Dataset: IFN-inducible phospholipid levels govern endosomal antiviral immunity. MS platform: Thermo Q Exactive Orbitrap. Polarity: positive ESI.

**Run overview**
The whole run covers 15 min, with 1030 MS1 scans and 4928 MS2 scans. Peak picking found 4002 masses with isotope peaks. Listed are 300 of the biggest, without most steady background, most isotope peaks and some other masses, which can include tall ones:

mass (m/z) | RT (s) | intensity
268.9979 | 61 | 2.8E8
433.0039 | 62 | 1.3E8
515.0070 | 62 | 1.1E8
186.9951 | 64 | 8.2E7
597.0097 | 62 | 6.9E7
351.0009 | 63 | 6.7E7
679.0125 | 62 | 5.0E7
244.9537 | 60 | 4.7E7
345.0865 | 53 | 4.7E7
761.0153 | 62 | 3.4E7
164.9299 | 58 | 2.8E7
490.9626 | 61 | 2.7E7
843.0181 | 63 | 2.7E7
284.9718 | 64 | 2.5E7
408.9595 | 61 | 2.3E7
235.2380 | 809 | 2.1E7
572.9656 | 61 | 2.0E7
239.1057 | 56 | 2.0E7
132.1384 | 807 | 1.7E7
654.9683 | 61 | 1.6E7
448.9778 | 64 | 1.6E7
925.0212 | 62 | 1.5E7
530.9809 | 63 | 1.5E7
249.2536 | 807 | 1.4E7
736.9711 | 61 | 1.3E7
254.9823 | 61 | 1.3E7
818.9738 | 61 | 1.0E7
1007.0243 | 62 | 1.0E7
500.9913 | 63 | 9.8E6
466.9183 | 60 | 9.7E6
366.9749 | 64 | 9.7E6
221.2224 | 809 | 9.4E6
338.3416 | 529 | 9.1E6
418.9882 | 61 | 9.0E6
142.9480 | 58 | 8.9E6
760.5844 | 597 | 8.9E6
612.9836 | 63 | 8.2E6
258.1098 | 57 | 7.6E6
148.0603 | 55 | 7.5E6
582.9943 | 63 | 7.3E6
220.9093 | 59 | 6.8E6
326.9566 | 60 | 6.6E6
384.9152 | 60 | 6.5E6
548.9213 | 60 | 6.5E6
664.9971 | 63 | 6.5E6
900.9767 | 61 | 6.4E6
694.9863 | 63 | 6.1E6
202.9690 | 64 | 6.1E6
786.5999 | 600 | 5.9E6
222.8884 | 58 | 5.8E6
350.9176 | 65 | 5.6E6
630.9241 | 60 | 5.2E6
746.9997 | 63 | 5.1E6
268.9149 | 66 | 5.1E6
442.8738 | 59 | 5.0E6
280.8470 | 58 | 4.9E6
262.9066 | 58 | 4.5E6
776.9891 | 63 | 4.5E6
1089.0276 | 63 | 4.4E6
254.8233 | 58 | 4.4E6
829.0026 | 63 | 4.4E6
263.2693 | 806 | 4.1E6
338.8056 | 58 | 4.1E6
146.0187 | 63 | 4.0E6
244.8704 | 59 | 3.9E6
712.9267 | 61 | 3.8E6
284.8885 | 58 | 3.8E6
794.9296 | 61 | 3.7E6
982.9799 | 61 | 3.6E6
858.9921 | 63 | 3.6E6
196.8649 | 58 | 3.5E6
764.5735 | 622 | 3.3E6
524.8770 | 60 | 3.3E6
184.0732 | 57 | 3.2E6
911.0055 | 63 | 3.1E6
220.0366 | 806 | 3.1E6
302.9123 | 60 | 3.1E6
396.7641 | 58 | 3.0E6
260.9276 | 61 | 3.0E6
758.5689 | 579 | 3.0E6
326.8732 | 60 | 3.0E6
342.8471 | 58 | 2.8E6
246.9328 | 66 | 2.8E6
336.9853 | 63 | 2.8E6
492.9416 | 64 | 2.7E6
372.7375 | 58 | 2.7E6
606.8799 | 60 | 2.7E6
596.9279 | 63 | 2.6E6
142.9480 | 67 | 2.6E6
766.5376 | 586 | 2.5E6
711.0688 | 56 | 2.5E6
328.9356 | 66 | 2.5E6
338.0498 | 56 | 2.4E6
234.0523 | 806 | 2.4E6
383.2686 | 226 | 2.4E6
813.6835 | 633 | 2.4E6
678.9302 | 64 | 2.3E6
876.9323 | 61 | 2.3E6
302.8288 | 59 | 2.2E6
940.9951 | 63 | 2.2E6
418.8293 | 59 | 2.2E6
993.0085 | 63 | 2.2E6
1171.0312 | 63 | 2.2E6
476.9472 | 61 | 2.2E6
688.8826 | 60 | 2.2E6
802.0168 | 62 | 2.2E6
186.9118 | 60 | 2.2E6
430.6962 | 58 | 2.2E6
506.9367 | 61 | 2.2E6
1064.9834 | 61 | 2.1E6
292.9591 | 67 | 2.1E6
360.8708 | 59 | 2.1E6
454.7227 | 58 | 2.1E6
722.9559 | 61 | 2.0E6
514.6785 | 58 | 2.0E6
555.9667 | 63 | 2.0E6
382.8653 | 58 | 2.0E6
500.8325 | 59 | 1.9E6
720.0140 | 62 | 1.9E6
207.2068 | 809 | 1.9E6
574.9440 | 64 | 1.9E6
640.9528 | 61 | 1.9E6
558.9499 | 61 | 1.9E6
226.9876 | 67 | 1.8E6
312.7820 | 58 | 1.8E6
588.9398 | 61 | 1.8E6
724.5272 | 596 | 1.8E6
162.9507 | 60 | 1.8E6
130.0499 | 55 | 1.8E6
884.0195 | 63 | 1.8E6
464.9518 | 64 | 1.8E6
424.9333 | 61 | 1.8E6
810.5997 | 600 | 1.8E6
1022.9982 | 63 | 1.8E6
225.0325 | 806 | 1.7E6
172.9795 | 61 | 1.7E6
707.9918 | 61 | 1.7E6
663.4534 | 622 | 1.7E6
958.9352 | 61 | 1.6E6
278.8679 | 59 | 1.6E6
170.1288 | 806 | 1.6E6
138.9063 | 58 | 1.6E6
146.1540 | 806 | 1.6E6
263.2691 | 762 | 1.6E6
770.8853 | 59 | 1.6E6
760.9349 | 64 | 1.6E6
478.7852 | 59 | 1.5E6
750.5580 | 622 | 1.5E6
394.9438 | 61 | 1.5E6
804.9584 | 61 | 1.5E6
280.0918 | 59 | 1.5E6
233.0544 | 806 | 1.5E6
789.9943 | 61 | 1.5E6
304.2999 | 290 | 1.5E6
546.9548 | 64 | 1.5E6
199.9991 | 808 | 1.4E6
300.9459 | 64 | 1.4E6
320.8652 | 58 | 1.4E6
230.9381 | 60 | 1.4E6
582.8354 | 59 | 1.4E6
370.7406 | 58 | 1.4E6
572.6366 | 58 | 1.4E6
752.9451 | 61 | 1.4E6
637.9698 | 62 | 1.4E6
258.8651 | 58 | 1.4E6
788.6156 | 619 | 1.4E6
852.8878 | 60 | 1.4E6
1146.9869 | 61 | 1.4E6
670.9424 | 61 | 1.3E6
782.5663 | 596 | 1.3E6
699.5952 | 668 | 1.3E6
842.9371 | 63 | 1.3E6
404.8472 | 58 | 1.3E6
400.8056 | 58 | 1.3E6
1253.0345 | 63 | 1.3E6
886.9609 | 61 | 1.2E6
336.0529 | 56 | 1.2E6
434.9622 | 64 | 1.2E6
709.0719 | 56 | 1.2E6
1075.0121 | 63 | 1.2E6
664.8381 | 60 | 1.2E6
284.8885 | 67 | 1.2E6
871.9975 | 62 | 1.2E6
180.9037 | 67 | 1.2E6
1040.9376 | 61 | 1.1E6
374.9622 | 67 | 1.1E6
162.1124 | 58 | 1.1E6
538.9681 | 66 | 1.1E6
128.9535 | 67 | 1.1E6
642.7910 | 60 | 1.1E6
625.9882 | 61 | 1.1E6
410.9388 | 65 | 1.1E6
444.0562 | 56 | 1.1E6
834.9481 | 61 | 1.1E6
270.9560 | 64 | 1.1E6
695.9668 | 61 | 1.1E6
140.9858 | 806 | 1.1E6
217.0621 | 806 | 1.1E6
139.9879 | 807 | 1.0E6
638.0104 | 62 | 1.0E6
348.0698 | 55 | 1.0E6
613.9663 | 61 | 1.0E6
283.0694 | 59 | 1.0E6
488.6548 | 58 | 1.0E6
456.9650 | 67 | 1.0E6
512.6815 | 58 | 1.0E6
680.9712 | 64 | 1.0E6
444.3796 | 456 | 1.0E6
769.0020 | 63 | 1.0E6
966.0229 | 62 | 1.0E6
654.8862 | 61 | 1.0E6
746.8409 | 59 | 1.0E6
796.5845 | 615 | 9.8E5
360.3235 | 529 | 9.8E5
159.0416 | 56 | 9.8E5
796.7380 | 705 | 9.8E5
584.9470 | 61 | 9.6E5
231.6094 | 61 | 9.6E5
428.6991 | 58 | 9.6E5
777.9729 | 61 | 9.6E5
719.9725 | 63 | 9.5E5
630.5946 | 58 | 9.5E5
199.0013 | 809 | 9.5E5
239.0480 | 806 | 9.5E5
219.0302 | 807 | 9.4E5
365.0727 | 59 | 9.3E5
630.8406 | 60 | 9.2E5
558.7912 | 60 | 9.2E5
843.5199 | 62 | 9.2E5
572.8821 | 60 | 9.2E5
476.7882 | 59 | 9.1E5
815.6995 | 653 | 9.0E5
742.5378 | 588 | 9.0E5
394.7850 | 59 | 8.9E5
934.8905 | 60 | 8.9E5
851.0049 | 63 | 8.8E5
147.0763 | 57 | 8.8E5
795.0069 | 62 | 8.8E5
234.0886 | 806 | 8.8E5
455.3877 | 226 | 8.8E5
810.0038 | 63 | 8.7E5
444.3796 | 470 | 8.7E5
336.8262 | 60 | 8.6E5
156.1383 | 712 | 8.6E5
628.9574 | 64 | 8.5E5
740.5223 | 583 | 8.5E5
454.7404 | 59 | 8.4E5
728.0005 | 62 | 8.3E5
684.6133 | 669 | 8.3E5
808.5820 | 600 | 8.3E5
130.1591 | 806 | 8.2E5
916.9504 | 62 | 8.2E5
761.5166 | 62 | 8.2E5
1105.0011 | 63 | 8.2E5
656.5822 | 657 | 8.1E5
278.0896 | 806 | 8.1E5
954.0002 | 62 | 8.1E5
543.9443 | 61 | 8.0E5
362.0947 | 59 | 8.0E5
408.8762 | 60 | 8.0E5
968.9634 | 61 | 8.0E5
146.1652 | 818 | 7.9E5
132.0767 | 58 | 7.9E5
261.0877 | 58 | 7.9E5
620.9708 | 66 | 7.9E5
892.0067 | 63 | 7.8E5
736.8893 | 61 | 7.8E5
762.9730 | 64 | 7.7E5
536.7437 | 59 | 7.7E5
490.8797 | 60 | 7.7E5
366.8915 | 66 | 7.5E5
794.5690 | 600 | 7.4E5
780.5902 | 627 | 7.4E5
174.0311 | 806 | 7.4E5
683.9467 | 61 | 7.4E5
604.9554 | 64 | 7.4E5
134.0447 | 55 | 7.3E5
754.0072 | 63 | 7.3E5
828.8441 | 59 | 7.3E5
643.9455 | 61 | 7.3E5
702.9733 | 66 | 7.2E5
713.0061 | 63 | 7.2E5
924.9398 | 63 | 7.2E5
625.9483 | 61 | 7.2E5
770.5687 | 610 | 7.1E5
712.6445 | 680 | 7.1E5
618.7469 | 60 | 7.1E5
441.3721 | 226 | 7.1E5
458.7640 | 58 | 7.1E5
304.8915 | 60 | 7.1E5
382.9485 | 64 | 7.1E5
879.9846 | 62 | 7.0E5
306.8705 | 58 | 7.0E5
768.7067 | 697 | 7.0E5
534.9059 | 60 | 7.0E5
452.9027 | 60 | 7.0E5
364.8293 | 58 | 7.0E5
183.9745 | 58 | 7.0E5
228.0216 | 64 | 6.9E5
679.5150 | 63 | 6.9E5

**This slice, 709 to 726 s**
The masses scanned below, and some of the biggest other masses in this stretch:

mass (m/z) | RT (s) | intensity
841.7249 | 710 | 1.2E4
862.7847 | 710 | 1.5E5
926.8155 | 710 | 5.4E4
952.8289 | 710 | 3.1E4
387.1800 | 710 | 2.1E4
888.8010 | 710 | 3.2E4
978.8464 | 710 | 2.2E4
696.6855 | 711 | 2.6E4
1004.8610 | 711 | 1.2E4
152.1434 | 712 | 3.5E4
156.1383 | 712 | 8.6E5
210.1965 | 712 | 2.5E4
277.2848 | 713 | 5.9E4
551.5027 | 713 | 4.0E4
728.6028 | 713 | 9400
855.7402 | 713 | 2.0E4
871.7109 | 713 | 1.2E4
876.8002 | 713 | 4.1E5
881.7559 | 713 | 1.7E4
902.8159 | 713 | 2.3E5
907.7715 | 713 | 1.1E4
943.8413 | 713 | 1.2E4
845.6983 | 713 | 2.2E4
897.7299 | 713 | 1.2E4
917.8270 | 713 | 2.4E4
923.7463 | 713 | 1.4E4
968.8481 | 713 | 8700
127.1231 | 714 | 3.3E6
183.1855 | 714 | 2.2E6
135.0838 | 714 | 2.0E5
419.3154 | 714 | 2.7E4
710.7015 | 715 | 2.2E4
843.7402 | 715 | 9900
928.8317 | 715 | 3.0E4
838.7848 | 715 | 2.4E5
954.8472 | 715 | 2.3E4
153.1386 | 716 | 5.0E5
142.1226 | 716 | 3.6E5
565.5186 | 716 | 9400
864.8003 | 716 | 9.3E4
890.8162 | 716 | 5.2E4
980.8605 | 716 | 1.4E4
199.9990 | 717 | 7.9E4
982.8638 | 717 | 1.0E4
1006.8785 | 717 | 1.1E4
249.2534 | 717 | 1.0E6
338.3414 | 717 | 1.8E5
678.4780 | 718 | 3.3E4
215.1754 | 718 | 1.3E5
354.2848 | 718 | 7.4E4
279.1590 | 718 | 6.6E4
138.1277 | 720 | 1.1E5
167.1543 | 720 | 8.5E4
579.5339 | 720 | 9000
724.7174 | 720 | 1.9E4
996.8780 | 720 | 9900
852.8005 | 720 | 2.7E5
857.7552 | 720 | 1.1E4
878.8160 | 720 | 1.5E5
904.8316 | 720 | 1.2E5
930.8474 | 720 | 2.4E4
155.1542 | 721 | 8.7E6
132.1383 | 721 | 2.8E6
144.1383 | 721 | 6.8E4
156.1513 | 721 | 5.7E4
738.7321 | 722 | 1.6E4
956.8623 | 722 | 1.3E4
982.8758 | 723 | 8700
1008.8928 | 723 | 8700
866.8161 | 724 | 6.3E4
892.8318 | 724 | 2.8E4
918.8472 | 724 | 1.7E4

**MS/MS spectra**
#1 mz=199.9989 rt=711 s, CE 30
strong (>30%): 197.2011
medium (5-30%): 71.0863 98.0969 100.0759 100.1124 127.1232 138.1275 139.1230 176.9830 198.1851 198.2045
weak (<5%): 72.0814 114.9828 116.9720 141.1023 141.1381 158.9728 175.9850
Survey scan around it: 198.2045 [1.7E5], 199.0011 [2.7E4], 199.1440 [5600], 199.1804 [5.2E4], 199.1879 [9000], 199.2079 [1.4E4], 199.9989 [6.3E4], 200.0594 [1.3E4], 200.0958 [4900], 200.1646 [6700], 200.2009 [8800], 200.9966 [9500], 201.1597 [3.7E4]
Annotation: No formula scored well. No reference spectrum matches. The spectrum may be mixed.

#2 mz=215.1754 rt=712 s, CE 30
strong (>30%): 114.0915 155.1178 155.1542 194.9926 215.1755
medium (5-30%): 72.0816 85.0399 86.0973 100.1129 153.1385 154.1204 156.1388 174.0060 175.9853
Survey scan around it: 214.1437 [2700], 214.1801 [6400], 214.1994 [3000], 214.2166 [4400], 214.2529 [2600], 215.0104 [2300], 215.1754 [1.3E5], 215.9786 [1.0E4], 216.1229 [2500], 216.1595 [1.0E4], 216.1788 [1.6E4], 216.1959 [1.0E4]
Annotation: Ion C11H23N2O2+, likely [M+H]+ of C11H22N2O2; structure open.
Chance of each structure for C11H22N2O2 [M+H]+:
CC(=O)CC(C)NCCCCNC(C)=O, p=11%
N-(4-acetamidobutyl)pentanamide, CCCCC(=O)NCCCCNC(C)=O (in silico), p=6%
not listed, p=83%
Peak assignments:
72.0816 C4H10N+
85.0399 C3H5N2O+
86.0973 C5H12N+
100.1129 C6H14N+
114.0915 C6H12NO+
153.1385 C9H17N2+ (loss of C2H6O2)
155.1178 C8H15N2O+ (loss of C3H8O)
155.1542 C9H19N2+ (loss of C2H4O2)
156.1388 C9H18NO+ (loss of C2H5NO)
215.1755 C11H23N2O2+ precursor

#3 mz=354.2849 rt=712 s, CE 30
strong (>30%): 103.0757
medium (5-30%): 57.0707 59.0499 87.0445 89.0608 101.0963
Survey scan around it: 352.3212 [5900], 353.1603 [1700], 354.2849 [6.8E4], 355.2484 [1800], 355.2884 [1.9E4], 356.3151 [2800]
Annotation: Ion C17H40NO6+, likely [M+NH4]+ of C17H36O6; structure open.
Chance of each structure for C17H36O6 [M+NH4]+:
CCCCOCCOCCOCOCCOCCOCCCC, p=41%
not listed, p=59%
Peak assignments:
57.0707 C4H9+
59.0499 C3H7O+
87.0445 C4H7O2+
89.0608 C4H9O2+
101.0963 C6H13O+
103.0757 C5H11O2+

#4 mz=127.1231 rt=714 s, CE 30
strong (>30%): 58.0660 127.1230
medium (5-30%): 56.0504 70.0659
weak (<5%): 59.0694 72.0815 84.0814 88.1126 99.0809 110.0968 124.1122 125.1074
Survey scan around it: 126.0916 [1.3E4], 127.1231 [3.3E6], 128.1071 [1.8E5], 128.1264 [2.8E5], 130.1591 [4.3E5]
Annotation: Ion formula C7H15N2+; adduct and structure open.
Peak assignments:
56.0504 C3H6N+ (loss of C4H9N)
58.0660 C3H8N+ (loss of C4H7N)
70.0659 C4H8N+ (loss of C3H7N)
72.0815 C4H10N+ (loss of C3H5N)
88.1126 C5H14N+ (loss of C2HN)
110.0968 C7H12N+ (loss of NH3)
127.1230 C7H15N2+ precursor

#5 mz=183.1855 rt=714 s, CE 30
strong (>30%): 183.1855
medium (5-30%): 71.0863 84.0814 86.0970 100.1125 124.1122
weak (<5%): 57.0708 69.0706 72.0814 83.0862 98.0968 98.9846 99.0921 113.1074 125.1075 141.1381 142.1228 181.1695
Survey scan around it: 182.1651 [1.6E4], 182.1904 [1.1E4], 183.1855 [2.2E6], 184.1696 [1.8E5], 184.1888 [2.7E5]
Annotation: Ion formula C11H23N2+; adduct and structure open.
Peak assignments:
57.0708 C4H9+
69.0706 C5H9+
71.0863 C5H11+
72.0814 C4H10N+
83.0862 C6H11+
84.0814 C5H10N+ (loss of C6H13N)
86.0970 C5H12N+ (loss of C6H11N)
98.0968 C6H12N+ (loss of C5H11N)
99.0921 C5H11N2+ (loss of C6H12)
100.1125 C6H14N+ (loss of C5H9N)
113.1074 C6H13N2+ (loss of C5H10)
124.1122 C8H14N+ (loss of C3H9N)
125.1075 C7H13N2+ (loss of C4H10)
183.1855 C11H23N2+ precursor

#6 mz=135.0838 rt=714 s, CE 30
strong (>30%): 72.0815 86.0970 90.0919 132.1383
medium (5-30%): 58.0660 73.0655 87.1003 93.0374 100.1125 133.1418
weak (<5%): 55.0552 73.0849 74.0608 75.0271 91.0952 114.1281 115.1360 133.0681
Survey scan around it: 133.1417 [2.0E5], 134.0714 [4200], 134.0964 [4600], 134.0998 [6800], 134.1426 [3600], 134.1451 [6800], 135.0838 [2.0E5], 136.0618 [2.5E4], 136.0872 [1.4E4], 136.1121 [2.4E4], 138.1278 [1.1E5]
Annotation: Precursor loses C3H6 to 93.0374. Small ions: 73.0655 C4H9O+, 72.0815 C4H10N+, 58.0660 C3H8N+. No formula scored well. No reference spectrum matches.

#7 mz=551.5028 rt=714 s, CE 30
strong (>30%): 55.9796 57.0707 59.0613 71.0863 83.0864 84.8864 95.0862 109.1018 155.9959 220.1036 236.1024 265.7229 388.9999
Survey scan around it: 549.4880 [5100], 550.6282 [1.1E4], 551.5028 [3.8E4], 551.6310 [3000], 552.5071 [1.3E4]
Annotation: Ion formula probably C35H67O4+.
Peak assignments:
57.0707 C4H9+
71.0863 C5H11+
83.0864 C6H11+
95.0862 C7H11+
109.1018 C8H13+

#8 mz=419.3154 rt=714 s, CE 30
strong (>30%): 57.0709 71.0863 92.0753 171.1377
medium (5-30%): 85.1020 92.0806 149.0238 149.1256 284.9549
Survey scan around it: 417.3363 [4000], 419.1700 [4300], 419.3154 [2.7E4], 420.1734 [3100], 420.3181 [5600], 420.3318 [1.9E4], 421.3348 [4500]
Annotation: Ion formula probably C26H43O4+. This spectrum alone may not be enough to confirm it.
Chance of each structure for C26H42O4 [M+H]+:
Diisononyl phthalate, CC(C)CCCCCCOC(=O)c1ccccc1C(=O)OCCCCCCC(C)C, p=18%
Octyl decyl phthalate, CCCCCCCCCCOC(=O)c1ccccc1C(=O)OCCCCCCCC, p=10%
Maxacalcitol, C=C1C(=CC=C2CCCC3(C)C2CCC3C(C)OCCC(C)(C)O)CC(O)CC1O, p=8%
Dinonyl phthalate, CCCCCCCCCOC(=O)c1ccccc1C(=O)OCCCCCCCCC, p=5%
not listed, p=59%
Peak assignments:
57.0709 C4H9+
71.0863 C5H11+
85.1020 C6H13+
149.0238 C8H5O3+
171.1377 C10H19O2+

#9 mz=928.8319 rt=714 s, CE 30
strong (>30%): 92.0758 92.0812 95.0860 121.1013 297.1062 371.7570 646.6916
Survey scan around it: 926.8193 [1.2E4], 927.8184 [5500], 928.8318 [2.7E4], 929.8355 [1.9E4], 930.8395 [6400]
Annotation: Ion formula probably C59H110NO6+. Some main peaks are unassigned, so the spectrum may be mixed.

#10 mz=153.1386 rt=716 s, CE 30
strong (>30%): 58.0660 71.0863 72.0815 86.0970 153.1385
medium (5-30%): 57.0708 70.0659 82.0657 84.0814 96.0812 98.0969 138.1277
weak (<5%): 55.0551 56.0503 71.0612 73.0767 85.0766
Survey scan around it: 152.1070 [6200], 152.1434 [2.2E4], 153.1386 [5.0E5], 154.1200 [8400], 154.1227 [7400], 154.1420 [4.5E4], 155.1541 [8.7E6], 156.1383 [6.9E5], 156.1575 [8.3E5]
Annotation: Ion formula C9H17N2+; adduct and structure open.
Peak assignments:
56.0503 C3H6N+ (loss of C6H11N)
57.0708 C4H9+ (loss of C5H8N2)
58.0660 C3H8N+ (loss of C6H9N)
70.0659 C4H8N+ (loss of C5H9N)
71.0863 C5H11+ (loss of C4H6N2)
72.0815 C4H10N+ (loss of C5H7N)
82.0657 C5H8N+ (loss of C4H9N)
84.0814 C5H10N+ (loss of C4H7N)
86.0970 C5H12N+ (loss of C4H5N)
96.0812 C6H10N+ (loss of C3H7N)
98.0969 C6H12N+ (loss of C3H5N)
153.1385 C9H17N2+ precursor

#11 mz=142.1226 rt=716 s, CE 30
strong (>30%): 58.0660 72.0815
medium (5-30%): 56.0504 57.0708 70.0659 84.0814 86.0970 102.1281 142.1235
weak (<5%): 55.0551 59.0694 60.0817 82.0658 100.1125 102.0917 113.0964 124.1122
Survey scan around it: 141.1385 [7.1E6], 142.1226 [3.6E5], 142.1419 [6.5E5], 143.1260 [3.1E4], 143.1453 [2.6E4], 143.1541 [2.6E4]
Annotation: Ion C8H16NO+, likely [M+H]+ of C8H15NO; structure open. The spectrum may be mixed.
Peak assignments:
56.0504 C3H6N+ (loss of C5H10O)
57.0708 C4H9+ (loss of C4H7NO)
58.0660 C3H8N+ (loss of C5H8O)
70.0659 C4H8N+ (loss of C4H8O)
72.0815 C4H10N+ (loss of C4H6O)
84.0814 C5H10N+ (loss of C3H6O)
86.0970 C5H12N+ (loss of C3H4O)
102.0917 C5H12NO+ (loss of C3H4)
142.1235 C8H16NO+ precursor

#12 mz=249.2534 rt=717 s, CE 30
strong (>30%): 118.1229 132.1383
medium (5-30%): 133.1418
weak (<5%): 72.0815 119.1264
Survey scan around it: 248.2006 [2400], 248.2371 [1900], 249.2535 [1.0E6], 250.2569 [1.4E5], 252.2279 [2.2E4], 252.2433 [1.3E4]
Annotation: Small ions: 132.1383 C7H18NO+, 118.1229 C6H16NO+. No formula scored well. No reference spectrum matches.

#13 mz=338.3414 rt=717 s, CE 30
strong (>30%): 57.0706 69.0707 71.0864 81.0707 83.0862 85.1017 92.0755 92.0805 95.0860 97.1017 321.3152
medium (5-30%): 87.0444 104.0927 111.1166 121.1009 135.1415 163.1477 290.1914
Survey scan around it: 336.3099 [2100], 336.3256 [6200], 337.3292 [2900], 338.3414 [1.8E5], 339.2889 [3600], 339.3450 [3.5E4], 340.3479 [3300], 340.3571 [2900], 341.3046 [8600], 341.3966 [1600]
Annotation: Ion formula C22H44NO+; adduct and structure open.
Peak assignments:
57.0706 C4H9+
69.0707 C5H9+
71.0864 C5H11+
81.0707 C6H9+
83.0862 C6H11+
85.1017 C6H13+
95.0860 C7H11+
97.1017 C7H13+
111.1166 C8H15+
121.1009 C9H13+

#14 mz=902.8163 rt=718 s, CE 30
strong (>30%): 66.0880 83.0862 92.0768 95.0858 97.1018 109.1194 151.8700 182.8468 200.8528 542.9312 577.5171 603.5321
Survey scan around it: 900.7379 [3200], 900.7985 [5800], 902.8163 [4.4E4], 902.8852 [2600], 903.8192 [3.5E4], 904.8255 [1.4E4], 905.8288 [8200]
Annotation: Ion formula C57H108NO6+; adduct and structure open. Some main peaks are unassigned, so the spectrum may be mixed.

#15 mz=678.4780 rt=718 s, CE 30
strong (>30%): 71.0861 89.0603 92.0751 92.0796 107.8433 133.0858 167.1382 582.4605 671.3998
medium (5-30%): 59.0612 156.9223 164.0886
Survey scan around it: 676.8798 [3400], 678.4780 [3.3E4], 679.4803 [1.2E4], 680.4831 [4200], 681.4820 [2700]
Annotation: Ion formula probably C35H68NO11+. A better scan would help confirm this.

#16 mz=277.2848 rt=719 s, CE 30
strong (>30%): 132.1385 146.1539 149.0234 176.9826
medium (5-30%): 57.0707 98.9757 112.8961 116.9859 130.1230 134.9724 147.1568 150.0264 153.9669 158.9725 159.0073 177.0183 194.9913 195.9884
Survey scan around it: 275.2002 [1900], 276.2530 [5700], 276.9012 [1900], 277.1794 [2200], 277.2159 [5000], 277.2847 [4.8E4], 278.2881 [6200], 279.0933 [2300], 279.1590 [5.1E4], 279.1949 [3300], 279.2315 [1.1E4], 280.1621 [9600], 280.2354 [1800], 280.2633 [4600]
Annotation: Small ions: 132.1385 C7H18NO+, 57.0707 C4H9+. No formula scored well. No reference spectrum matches.

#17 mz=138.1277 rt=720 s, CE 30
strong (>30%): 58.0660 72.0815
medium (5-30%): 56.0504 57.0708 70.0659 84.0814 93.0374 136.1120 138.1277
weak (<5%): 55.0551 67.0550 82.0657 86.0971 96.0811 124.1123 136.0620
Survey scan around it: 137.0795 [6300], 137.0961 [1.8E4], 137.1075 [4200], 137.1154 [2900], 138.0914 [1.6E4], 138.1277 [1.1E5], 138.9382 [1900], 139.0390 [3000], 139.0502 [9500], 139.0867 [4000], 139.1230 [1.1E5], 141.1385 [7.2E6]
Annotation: Ion formula C9H16N+; adduct and structure open.
Peak assignments:
56.0504 C3H6N+ (loss of C6H10)
57.0708 C4H9+ (loss of C5H7N)
58.0660 C3H8N+ (loss of C6H8)
70.0659 C4H8N+ (loss of C5H8)
72.0815 C4H10N+ (loss of C5H6)
84.0814 C5H10N+ (loss of C4H6)
86.0971 C5H12N+ (loss of C4H4)
138.1277 C9H16N+ precursor

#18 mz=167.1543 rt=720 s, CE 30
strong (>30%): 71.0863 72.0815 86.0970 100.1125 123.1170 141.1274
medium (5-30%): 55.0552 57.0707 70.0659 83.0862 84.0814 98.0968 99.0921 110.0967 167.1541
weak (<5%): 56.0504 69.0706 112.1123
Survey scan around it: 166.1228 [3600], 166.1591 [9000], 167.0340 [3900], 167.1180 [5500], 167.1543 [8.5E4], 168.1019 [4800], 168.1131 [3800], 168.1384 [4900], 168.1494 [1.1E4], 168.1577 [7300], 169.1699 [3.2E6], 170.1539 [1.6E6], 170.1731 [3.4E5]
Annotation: Ion formula C10H19N2+; adduct and structure open.
Peak assignments:
55.0552 C4H7+
56.0504 C3H6N+
57.0707 C4H9+
70.0659 C4H8N+ (loss of C6H11N)
71.0863 C5H11+ (loss of C5H8N2)
72.0815 C4H10N+ (loss of C6H9N)
83.0862 C6H11+ (loss of C4H8N2)
84.0814 C5H10N+ (loss of C5H9N)
86.0970 C5H12N+ (loss of C5H7N)
98.0968 C6H12N+ (loss of C4H7N)
99.0921 C5H11N2+ (loss of C5H8)
100.1125 C6H14N+ (loss of C4H5N)
110.0967 C7H12N+ (loss of C3H7N)
112.1123 C7H14N+ (loss of C3H5N)
123.1170 C9H15+ (loss of CH4N2)
167.1541 C10H19N2+ precursor

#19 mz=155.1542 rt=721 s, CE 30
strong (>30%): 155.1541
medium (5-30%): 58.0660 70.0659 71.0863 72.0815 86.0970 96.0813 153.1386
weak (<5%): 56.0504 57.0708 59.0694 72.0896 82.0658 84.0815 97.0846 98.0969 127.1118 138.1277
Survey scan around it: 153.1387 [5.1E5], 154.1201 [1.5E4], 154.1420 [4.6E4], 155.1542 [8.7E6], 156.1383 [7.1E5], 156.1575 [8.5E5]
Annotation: Ion formula C9H19N2+; adduct and structure open.
Peak assignments:
56.0504 C3H6N+ (loss of C6H13N)
57.0708 C4H9+ (loss of C5H10N2)
58.0660 C3H8N+ (loss of C6H11N)
70.0659 C4H8N+ (loss of C5H11N)
71.0863 C5H11+ (loss of C4H8N2)
72.0815 C4H10N+ (loss of C5H9N)
82.0658 C5H8N+ (loss of C4H11N)
84.0815 C5H10N+ (loss of C4H9N)
86.0970 C5H12N+ (loss of C4H7N)
96.0813 C6H10N+ (loss of C3H9N)
98.0969 C6H12N+ (loss of C3H7N)
138.1277 C9H16N+ (loss of NH3)
155.1541 C9H19N2+ precursor

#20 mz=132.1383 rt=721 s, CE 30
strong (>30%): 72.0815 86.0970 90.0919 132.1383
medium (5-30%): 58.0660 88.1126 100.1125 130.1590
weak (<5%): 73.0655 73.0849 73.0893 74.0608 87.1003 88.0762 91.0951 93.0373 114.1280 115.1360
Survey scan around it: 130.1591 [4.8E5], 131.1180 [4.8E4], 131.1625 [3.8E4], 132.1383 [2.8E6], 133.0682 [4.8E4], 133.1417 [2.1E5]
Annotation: Ion formula C7H18NO+; adduct and structure open.
Peak assignments:
58.0660 C3H8N+ (loss of C4H10O)
72.0815 C4H10N+ (loss of C3H8O)
73.0655 C4H9O+ (loss of C3H9N)
86.0970 C5H12N+ (loss of C2H6O)
88.1126 C5H14N+ (loss of C2H4O)
90.0919 C4H12NO+ (loss of C3H6)
100.1125 C6H14N+ (loss of CH4O)
114.1280 C7H16N+ (loss of H2O)
132.1383 C7H18NO+ precursor

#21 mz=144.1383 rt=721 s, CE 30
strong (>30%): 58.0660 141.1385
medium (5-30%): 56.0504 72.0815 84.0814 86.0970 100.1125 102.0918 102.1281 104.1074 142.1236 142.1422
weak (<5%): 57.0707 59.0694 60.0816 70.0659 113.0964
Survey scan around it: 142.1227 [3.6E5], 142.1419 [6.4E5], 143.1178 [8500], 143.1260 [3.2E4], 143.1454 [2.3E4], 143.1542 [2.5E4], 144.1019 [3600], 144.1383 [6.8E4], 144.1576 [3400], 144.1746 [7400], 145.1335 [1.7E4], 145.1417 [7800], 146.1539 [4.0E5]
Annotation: Ion C8H18NO+, likely [M+H]+ of C8H17NO; structure open.
Peak assignments:
56.0504 C3H6N+ (loss of C5H12O)
58.0660 C3H8N+ (loss of C5H10O)
70.0659 C4H8N+ (loss of C4H10O)
72.0815 C4H10N+ (loss of C4H8O)
84.0814 C5H10N+ (loss of C3H8O)
86.0970 C5H12N+ (loss of C3H6O)
100.1125 C6H14N+ (loss of C2H4O)
102.0918 C5H12NO+ (loss of C3H6)
102.1281 C6H16N+ (loss of C2H2O)
104.1074 C5H14NO+ (loss of C3H4)

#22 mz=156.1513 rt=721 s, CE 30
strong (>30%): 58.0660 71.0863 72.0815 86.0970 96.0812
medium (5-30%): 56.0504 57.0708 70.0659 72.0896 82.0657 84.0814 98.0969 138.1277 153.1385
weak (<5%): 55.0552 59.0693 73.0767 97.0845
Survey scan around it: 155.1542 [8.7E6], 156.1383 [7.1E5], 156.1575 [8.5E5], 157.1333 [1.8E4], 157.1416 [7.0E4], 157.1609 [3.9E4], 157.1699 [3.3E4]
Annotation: Small ions: 98.0969 C6H12N+, 96.0812 C6H10N+, 86.0970 C5H12N+, 84.0814 C5H10N+, 82.0657 C5H8N+, 72.0815 C4H10N+, 71.0863 C5H11+, 70.0659 C4H8N+. No formula scored well. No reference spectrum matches. The spectrum may be mixed.

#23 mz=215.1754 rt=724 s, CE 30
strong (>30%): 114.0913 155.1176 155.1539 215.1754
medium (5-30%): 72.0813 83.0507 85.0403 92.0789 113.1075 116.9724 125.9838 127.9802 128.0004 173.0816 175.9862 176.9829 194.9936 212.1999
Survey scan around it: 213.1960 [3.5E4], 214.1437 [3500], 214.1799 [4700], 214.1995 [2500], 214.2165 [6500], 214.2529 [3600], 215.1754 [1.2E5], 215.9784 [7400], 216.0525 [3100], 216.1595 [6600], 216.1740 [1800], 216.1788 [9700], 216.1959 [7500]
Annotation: Ion formula probably C11H23N2O2+. This spectrum alone may not be enough to confirm it.

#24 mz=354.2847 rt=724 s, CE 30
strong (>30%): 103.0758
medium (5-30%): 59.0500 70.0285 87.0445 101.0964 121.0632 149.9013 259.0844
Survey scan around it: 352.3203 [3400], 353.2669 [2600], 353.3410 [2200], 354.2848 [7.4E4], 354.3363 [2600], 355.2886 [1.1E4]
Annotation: Ion C17H40NO6+, likely [M+NH4]+ of C17H36O6; structure open.
Chance of each structure for C17H36O6 [M+NH4]+:
CCCCOCCOCCOCOCCOCCOCCCC, p=40%
not listed, p=60%
Peak assignments:
59.0500 C3H7O+
87.0445 C4H7O2+
101.0964 C6H13O+
103.0758 C5H11O2+

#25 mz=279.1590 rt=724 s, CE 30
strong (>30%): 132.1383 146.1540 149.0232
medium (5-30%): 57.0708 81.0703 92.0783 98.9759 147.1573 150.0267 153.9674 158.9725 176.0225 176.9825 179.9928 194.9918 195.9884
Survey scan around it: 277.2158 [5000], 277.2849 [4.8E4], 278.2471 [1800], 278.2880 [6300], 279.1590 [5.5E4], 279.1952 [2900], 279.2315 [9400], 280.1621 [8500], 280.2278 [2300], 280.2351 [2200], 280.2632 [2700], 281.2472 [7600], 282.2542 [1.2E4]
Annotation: [M+H]+ of C16H22O4; a weak lead is Dibutyl phthalate, CCCCOC(=O)c1ccccc1C(=O)OCCCC or something close to it. Some main peaks are unassigned, so the spectrum may be mixed.

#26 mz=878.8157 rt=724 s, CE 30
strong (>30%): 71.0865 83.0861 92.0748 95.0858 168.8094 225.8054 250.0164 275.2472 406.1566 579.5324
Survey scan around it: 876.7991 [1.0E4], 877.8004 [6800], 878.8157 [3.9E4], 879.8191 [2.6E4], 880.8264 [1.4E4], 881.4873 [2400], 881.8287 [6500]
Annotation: Ion formula probably C55H108NO6+.

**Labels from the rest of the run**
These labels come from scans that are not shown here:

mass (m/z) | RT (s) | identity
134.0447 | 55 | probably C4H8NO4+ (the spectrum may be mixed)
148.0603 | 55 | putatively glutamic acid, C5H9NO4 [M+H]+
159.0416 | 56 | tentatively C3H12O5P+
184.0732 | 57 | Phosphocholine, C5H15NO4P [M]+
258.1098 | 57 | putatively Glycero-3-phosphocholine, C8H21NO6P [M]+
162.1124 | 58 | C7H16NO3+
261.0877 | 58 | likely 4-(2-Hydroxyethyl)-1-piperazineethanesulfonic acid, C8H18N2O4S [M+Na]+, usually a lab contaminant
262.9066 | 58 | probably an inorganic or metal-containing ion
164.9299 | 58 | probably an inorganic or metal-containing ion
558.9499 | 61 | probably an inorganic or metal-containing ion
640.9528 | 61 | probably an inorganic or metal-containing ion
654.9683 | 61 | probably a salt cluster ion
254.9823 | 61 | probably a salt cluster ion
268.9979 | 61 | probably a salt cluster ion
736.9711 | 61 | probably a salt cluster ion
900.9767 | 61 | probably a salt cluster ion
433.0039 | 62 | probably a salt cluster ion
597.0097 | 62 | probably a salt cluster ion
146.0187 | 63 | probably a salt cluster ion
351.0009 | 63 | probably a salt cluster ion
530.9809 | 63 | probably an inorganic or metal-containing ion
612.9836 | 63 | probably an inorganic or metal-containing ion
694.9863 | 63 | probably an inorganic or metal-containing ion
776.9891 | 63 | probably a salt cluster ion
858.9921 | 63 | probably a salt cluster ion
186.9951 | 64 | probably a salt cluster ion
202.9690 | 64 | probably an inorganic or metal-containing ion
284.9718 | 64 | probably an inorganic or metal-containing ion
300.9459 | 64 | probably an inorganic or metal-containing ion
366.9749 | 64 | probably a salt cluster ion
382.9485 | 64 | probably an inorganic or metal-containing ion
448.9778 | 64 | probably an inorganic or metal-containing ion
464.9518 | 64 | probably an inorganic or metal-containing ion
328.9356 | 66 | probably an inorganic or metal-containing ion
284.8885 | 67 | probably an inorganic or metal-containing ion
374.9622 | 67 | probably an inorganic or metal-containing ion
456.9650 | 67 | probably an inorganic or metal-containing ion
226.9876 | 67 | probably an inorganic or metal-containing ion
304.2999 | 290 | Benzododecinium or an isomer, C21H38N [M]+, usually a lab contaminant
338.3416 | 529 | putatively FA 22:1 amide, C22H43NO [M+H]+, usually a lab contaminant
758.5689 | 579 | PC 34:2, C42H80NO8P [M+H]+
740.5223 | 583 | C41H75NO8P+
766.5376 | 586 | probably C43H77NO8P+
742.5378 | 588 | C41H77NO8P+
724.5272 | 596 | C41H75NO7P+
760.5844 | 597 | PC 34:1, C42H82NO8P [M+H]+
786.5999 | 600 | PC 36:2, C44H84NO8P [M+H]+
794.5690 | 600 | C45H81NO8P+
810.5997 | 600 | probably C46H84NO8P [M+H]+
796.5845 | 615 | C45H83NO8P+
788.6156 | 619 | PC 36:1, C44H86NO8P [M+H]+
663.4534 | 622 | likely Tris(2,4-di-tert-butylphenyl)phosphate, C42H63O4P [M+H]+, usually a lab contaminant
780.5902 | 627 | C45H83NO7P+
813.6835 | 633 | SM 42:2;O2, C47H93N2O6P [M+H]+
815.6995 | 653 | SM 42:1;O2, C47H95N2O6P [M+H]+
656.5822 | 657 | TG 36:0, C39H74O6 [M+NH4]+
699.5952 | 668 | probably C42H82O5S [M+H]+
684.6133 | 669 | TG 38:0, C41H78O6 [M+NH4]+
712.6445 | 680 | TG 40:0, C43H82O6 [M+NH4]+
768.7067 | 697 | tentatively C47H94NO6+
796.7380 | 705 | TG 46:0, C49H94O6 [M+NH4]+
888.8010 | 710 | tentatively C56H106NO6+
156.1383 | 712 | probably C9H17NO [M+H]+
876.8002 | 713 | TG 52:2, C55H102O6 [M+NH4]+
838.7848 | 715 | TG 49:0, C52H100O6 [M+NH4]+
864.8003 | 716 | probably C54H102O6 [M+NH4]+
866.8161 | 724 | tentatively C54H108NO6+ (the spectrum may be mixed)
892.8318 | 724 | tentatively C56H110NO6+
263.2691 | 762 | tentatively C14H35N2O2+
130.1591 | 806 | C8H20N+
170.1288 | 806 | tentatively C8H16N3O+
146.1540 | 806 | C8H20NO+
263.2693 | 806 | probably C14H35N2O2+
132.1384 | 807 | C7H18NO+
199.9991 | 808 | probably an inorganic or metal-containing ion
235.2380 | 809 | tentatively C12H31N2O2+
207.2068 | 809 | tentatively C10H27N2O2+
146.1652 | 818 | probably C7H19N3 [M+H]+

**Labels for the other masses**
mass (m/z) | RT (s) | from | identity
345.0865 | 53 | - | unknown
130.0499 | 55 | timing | probably [M+H-H2O]+ of the molecule that gives 148.0603 (putatively glutamic acid)
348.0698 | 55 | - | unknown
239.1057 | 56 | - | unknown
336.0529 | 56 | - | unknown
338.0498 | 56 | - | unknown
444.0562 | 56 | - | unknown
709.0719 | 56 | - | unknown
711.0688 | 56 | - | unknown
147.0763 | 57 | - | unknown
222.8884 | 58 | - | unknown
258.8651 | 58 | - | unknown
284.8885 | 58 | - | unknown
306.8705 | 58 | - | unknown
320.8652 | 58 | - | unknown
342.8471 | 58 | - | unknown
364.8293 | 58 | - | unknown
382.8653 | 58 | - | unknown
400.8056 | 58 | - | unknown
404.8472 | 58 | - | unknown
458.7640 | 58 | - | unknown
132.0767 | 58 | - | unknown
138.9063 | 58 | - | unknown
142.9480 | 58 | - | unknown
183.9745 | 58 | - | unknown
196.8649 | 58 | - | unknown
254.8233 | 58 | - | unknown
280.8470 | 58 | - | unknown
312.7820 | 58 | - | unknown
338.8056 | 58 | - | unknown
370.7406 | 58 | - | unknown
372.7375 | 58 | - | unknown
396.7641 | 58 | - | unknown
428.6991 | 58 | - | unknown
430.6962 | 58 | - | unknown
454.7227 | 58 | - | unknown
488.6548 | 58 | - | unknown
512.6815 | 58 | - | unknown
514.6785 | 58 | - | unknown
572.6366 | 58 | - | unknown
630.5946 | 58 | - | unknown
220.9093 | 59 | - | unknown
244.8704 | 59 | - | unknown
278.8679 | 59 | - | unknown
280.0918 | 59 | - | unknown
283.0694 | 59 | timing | probably [M+2Na-H]+ of the molecule that gives 261.0877 (C8H18N2O4S), usually a lab contaminant
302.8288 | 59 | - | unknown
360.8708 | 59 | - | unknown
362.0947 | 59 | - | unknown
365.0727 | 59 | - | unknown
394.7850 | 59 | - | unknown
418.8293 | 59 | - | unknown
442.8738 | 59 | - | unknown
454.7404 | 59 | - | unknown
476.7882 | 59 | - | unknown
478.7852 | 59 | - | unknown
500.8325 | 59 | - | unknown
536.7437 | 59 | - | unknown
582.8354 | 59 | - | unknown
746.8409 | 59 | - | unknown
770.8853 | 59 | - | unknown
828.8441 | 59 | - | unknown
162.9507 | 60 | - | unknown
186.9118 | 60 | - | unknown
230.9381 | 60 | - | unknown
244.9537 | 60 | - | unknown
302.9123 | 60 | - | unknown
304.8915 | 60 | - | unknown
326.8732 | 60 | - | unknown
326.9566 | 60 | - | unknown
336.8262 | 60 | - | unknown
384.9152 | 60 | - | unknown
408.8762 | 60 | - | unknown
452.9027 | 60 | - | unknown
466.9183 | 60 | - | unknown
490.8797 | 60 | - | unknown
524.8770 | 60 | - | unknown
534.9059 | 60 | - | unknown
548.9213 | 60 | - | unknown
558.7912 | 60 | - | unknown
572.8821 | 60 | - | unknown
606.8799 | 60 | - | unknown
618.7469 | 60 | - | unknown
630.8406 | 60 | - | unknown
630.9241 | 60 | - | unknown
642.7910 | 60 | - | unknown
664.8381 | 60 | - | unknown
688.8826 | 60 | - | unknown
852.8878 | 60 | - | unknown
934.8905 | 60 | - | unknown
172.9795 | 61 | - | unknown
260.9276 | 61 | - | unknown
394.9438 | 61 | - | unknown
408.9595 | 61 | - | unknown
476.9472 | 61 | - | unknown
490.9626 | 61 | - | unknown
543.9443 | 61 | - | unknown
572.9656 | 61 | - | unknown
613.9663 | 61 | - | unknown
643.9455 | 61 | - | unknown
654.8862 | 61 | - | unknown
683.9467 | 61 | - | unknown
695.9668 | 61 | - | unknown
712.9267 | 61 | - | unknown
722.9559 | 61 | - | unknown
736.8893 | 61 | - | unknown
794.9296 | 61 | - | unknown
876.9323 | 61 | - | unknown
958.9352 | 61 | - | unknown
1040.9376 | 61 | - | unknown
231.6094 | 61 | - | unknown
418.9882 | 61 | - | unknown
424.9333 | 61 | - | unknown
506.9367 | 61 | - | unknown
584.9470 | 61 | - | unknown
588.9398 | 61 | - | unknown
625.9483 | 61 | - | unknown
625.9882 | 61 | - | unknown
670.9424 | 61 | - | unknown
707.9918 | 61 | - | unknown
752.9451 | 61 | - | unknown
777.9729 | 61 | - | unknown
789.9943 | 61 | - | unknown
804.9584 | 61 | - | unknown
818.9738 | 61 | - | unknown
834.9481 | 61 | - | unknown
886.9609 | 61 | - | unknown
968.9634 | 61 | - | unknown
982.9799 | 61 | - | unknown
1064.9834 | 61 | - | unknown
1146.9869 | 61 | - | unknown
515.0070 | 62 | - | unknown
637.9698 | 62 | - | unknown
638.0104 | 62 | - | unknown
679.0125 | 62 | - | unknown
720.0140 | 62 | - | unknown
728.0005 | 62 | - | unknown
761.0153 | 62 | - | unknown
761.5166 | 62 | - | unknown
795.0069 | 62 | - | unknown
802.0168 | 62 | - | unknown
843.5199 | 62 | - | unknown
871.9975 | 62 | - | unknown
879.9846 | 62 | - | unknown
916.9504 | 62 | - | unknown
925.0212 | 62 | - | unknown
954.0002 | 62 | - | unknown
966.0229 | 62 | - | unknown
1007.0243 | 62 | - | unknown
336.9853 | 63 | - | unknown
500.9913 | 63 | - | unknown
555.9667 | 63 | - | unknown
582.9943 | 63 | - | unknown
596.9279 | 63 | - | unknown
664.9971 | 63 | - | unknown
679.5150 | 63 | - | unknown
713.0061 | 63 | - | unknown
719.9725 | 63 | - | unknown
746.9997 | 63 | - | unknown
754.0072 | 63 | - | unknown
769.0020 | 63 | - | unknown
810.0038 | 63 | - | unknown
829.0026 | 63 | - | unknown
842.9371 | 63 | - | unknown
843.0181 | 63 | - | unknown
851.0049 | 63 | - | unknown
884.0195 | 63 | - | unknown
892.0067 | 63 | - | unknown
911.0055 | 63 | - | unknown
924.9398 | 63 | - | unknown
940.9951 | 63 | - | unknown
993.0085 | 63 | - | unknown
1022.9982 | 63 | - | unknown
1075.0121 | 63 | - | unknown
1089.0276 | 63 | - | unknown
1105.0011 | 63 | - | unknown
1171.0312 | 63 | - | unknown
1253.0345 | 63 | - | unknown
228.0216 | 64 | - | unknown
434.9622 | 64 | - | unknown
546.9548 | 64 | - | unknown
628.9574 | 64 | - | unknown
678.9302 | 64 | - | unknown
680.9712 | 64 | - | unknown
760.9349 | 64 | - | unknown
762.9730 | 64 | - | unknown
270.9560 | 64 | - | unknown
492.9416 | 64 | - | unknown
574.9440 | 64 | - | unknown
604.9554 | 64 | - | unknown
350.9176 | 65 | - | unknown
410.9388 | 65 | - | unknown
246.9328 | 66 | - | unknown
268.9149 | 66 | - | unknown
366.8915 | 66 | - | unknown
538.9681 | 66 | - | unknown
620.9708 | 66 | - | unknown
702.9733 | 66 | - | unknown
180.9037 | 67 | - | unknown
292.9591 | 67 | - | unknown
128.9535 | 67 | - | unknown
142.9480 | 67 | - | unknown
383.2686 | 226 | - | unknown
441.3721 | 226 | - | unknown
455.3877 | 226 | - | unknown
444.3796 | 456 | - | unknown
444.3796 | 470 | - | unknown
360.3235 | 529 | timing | probably [M+Na]+ of the molecule that gives 338.3416 (putatively FA 22:1 amide), usually a lab contaminant
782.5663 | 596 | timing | probably [M+Na]+ of the molecule that gives 760.5844 (PC 34:1)
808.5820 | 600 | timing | probably [M+Na]+ of the molecule that gives 786.5999 (PC 36:2)
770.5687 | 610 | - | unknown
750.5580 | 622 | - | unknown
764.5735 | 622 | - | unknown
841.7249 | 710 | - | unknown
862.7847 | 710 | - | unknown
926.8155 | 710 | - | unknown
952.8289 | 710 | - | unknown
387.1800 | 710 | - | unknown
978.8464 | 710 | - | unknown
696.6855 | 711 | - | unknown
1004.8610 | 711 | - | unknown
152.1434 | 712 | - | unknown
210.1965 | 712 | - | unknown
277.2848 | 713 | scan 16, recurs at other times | unknown (perhaps background, or a peak's tail)
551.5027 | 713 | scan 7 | tentatively C35H67O4+
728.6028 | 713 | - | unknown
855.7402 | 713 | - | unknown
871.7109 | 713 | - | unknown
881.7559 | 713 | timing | probably [M+Na]+ of the molecule that gives 876.8002 (TG 52:2)
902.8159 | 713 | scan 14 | probably C57H108NO6+ (the spectrum may be mixed), which with 907.7715 and 923.7463 fits [M+NH4]+ of C57H104O6
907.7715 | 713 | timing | probably [M+Na]+ of the molecule that gives 902.8159 (C57H104O6)
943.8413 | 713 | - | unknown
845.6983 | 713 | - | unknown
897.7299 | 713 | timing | probably [M+K]+ of the molecule that gives 876.8002 (TG 52:2)
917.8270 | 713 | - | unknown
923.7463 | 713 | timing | probably [M+K]+ of the molecule that gives 902.8159 (C57H104O6)
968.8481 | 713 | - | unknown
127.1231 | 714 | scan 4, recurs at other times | C7H15N2+ (perhaps background, or a peak's tail)
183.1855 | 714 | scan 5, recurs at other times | C11H23N2+ (perhaps background, or a peak's tail)
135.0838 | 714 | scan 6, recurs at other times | unknown (perhaps background, or a peak's tail)
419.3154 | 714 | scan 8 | tentatively C26H43O4+
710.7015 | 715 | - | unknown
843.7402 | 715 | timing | probably [M+Na]+ of the molecule that gives 838.7848 (TG 49:0)
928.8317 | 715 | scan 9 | tentatively C59H110NO6+ (the spectrum may be mixed)
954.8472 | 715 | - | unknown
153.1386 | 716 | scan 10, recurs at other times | C9H17N2+ (perhaps background, or a peak's tail)
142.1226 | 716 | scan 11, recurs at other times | probably C8H15NO [M+H]+ (the spectrum may be mixed) (perhaps background, or a peak's tail)
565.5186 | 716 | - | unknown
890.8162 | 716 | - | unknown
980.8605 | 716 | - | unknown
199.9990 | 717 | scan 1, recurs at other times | unknown (perhaps background, or a peak's tail)
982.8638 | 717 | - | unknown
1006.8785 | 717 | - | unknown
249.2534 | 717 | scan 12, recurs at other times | unknown (perhaps background, or a peak's tail)
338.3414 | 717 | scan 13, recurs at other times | C22H44NO+ (perhaps background, or a peak's tail)
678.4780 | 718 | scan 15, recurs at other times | tentatively C35H68NO11+ (perhaps background, or a peak's tail)
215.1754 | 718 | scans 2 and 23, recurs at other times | probably C11H22N2O2 [M+H]+ (perhaps background, or a peak's tail)
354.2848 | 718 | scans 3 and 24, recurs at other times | probably C17H36O6 [M+NH4]+ (perhaps background, or a peak's tail)
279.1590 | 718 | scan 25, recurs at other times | tentatively Dibutyl phthalate or an isomer, C16H22O4 [M+H]+ (the spectrum may be mixed), usually a lab contaminant (perhaps background, or a peak's tail)
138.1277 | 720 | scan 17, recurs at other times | C9H16N+ (perhaps background, or a peak's tail)
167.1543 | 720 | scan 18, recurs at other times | C10H19N2+ (perhaps background, or a peak's tail)
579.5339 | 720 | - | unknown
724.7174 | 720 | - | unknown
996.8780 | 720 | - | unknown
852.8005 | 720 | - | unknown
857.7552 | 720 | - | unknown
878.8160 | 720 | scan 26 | tentatively C55H108NO6+
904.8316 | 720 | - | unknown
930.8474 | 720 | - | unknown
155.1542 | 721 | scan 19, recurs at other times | C9H19N2+ (perhaps background, or a peak's tail)
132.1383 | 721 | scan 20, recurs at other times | C7H18NO+ (perhaps background, or a peak's tail)
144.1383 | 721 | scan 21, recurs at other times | probably C8H17NO [M+H]+ (perhaps background, or a peak's tail)
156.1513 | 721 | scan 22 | unknown
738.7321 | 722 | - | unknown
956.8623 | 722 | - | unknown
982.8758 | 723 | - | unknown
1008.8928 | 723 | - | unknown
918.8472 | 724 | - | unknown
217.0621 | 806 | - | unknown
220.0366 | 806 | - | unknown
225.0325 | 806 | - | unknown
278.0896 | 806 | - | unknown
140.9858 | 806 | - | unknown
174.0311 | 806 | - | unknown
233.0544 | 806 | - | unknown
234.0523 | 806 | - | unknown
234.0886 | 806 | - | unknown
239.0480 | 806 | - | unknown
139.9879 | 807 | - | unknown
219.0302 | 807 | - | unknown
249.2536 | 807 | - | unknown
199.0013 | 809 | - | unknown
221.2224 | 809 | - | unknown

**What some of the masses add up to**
- At 55 s, 2 masses probably come from one molecule, putatively glutamic acid (C5H9NO4): 148.0603 [M+H]+ and 130.0499 [M+H-H2O]+.
- At 58 s, 2 masses probably come from one molecule, likely 4-(2-Hydroxyethyl)-1-piperazineethanesulfonic acid (C8H18N2O4S), usually a lab contaminant: 261.0877 [M+Na]+ and 283.0694 [M+2Na-H]+.
- At 529 s, 2 masses probably come from one molecule, putatively FA 22:1 amide (C22H43NO), usually a lab contaminant: 338.3416 [M+H]+ and 360.3235 [M+Na]+.
- At 597 s, 2 masses probably come from one molecule, PC 34:1 (C42H82NO8P): 760.5844 [M+H]+ and 782.5663 [M+Na]+.
- At 600 s, 2 masses probably come from one molecule, PC 36:2 (C44H84NO8P): 786.5999 [M+H]+ and 808.5820 [M+Na]+.
- At 713 s, 3 masses probably come from one molecule, TG 52:2 (C55H102O6): 876.8002 [M+NH4]+, 881.7559 [M+Na]+ and 897.7299 [M+K]+.
- At 713 s, 3 masses probably come from one molecule, C57H104O6: 902.8159 [M+NH4]+, 907.7715 [M+Na]+ and 923.7463 [M+K]+.
- At 715 s, 2 masses probably come from one molecule, TG 49:0 (C52H100O6): 838.7848 [M+NH4]+ and 843.7402 [M+Na]+.